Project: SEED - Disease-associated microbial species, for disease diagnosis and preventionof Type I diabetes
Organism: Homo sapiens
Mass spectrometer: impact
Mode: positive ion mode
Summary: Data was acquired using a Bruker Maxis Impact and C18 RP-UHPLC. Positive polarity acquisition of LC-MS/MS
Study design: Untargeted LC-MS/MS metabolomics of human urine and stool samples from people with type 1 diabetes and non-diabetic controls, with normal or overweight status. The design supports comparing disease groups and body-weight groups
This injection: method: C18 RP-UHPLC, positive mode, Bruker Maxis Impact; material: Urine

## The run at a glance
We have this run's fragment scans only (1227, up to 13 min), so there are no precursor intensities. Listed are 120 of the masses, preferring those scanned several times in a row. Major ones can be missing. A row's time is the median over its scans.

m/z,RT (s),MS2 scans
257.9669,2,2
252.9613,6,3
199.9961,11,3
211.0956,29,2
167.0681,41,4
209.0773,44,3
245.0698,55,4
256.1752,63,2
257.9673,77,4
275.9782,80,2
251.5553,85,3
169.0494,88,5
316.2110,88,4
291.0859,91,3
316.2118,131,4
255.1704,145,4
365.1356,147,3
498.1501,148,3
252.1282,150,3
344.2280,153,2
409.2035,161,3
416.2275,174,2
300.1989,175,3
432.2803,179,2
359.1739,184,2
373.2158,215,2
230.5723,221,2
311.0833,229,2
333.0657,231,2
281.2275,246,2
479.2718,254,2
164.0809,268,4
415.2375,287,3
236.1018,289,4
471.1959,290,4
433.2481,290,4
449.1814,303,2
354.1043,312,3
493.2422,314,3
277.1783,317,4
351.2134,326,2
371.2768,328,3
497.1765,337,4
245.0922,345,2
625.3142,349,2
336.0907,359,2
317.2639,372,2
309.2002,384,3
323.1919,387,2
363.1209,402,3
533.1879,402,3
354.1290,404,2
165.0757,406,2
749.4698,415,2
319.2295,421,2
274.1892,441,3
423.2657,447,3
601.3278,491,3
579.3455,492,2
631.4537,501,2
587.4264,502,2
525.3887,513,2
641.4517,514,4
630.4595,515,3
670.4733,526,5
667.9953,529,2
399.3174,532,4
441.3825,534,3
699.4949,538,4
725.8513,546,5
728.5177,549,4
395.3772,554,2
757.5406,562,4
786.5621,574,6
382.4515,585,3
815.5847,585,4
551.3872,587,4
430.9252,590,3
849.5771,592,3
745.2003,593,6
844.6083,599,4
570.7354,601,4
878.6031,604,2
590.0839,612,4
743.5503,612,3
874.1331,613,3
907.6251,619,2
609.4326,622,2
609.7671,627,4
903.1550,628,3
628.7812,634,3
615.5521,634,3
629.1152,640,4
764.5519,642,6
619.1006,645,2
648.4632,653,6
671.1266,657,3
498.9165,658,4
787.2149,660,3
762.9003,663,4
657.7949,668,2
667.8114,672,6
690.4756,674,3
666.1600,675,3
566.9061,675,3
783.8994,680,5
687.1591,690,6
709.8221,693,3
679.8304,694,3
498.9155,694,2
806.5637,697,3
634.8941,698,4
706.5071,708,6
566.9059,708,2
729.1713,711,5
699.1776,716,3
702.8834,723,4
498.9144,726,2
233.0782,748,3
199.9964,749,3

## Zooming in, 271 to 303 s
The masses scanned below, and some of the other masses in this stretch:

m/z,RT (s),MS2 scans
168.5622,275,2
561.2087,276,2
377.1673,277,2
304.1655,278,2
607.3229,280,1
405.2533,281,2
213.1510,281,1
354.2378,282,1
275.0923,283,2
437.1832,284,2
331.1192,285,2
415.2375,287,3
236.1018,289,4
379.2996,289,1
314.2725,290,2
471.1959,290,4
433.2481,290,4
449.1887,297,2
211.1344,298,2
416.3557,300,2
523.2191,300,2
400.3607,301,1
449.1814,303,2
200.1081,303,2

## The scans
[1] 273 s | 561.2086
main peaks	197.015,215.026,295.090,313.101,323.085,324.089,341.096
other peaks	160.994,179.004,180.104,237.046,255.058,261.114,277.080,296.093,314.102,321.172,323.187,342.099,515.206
Candidate ion formulas, none certain: C27H33N2O11+ 0.40.

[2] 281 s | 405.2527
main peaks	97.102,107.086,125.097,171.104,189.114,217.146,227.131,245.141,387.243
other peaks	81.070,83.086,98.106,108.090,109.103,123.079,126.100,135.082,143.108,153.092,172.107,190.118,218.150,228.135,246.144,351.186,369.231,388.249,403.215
Neutral losses: H2O to 387.243, 2 H2O to 369.231. Ion formula probably C20H37O8+.

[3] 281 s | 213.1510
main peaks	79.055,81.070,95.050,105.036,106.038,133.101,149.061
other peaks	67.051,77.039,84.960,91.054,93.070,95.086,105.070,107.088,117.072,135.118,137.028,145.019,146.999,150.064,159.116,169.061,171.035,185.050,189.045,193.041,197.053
Ion formula probably C12H21O3+. This ion alone may not settle the call. Much of the strong signal is not assigned to this ion.

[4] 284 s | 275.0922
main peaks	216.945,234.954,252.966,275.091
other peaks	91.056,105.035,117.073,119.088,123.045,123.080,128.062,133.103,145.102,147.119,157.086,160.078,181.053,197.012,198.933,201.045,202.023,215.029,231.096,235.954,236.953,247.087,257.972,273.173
Unknown.

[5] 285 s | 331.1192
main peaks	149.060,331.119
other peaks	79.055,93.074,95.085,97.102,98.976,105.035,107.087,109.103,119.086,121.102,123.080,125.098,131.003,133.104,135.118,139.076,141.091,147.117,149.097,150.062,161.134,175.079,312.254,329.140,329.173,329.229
Ion formula probably C18H19O6+. A better scan would help confirm this.

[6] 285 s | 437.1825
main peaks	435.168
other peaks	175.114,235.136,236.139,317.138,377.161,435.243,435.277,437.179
Ion formula probably C20H30NaO9+. A better scan would help confirm this. Much of the strong signal is not assigned to this ion.

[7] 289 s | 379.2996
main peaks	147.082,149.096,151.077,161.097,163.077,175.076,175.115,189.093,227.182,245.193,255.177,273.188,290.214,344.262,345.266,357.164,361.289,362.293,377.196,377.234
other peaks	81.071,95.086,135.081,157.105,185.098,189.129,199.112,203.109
Neutral losses: H2O to 361.289, H2O + NH3 to 344.262. Ion formula probably C22H39N2O3+.

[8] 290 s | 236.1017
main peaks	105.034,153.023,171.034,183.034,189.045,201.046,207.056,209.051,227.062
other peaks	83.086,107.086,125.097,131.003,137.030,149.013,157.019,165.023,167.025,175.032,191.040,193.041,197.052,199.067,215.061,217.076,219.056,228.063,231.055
Small ions: 83.086 C6H11+.

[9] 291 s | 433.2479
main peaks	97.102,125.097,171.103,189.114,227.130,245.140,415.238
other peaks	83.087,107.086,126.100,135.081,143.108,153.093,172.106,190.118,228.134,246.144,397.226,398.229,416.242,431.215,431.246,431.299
Reads as magnesium adduct ion (MgC18H39N3O5S+).

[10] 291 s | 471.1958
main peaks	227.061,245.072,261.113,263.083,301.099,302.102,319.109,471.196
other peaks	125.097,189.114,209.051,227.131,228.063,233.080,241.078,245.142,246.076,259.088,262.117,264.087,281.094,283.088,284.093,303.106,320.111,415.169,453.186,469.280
Candidate ion formulas, none certain: C25H31N2O5S+ 0.26.

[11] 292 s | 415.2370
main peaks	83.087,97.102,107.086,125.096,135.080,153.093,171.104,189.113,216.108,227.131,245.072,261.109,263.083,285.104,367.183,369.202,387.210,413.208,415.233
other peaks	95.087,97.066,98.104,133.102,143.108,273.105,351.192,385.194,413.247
Ion formula probably C21H35O8+. A better scan would help confirm this.

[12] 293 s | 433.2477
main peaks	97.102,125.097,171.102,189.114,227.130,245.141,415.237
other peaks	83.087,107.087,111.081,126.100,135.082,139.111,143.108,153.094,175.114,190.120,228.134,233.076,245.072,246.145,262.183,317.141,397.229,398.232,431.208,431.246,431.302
Reads as magnesium adduct ion (MgC18H39N3O5S+).

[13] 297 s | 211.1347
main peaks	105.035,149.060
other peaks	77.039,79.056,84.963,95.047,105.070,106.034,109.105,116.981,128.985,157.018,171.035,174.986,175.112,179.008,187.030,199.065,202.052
Ion C12H19O3+, likely [M+H]+ of C12H18O3; structure open. A better scan would help confirm this.

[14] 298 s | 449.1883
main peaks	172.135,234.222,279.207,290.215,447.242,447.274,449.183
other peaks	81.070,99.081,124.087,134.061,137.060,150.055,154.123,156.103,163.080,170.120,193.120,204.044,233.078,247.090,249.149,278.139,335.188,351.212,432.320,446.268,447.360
Neutral losses: H3PO4 to 351.212.

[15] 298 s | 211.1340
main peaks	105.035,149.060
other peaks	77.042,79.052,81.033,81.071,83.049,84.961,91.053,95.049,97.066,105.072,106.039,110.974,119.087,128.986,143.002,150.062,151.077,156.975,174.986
Ion C12H19O3+, likely [M+H]+ of C12H18O3; structure open. A better scan would help confirm this.

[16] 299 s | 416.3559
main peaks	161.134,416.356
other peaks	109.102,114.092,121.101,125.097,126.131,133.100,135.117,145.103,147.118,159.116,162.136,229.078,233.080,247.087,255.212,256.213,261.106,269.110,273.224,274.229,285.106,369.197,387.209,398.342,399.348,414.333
Neutral losses: H2O to 398.342. Assigned ions: 398.342 C27H44NO+, 273.224 C19H29O+, 161.134 C12H17+. [M+H]+ of C27H45NO2, probably Tomatidine, CC1CCC2(NC1)OC1CC3C4CCC5CC(O)CCC5(C)C4CCC3(C)C1C2C.
Candidates for C27H45NO2 [M+H]+, with the chance of each: Tomatidine, CC1CCC2(NC1)OC1CC3C4CCC5CC(O)CCC5(C)C4CCC3(C)C1C2C, p=83% | none of these, p=17%

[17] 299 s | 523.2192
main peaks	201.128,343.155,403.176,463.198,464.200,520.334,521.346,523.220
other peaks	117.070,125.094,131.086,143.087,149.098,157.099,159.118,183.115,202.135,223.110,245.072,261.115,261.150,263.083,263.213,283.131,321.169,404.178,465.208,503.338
Neutral losses: C2H4O2 to 463.198, C6H12O6 to 343.155. Ion C24H36NaO11+, likely [M+Na]+ of C24H36O11; structure open.

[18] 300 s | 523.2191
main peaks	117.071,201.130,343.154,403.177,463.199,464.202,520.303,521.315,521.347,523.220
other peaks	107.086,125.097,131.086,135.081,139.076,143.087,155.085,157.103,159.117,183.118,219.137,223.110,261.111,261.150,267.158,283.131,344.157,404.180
Neutral losses: C2H4O2 to 463.199, C6H12O6 to 343.154. Ion C24H36NaO11+, likely [M+Na]+ of C24H36O11; structure open.

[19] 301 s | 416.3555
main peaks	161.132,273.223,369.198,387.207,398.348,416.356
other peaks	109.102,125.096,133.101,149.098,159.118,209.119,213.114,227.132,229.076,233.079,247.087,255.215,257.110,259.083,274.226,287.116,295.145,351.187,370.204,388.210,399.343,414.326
Neutral losses: H2O to 398.348. Ion formula probably C27H46NO2+.

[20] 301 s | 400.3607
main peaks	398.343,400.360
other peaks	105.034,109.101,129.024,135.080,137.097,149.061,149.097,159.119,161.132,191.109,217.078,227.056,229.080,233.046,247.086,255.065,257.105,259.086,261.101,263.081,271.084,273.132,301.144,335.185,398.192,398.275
Candidate ion formulas, none certain: C27H46NO+ 0.28; C24H50NOS+ 0.08.

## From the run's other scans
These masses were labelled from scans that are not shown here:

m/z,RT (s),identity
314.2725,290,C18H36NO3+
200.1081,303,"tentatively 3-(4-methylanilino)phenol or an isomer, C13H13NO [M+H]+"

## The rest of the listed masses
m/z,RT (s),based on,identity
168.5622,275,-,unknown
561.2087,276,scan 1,unknown
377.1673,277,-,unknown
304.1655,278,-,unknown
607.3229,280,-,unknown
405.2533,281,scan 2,tentatively C20H37O8+
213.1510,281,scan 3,tentatively C12H21O3+ (the spectrum may be mixed)
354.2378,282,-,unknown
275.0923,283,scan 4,unknown
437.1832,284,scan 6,tentatively C20H30NaO9+ (the spectrum may be mixed)
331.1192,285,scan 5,tentatively C18H19O6+
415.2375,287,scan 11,tentatively C21H35O8+
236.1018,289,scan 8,unknown
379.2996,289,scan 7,tentatively C22H39N2O3+
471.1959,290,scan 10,unknown
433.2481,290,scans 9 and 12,probably a magnesium adduct ion
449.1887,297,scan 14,unknown
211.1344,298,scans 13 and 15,probably C12H18O3 [M+H]+
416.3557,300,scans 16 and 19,"likely Tomatidine, C27H45NO2 [M+H]+"
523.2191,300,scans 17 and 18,probably C24H36O11 [M+Na]+
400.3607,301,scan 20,unknown
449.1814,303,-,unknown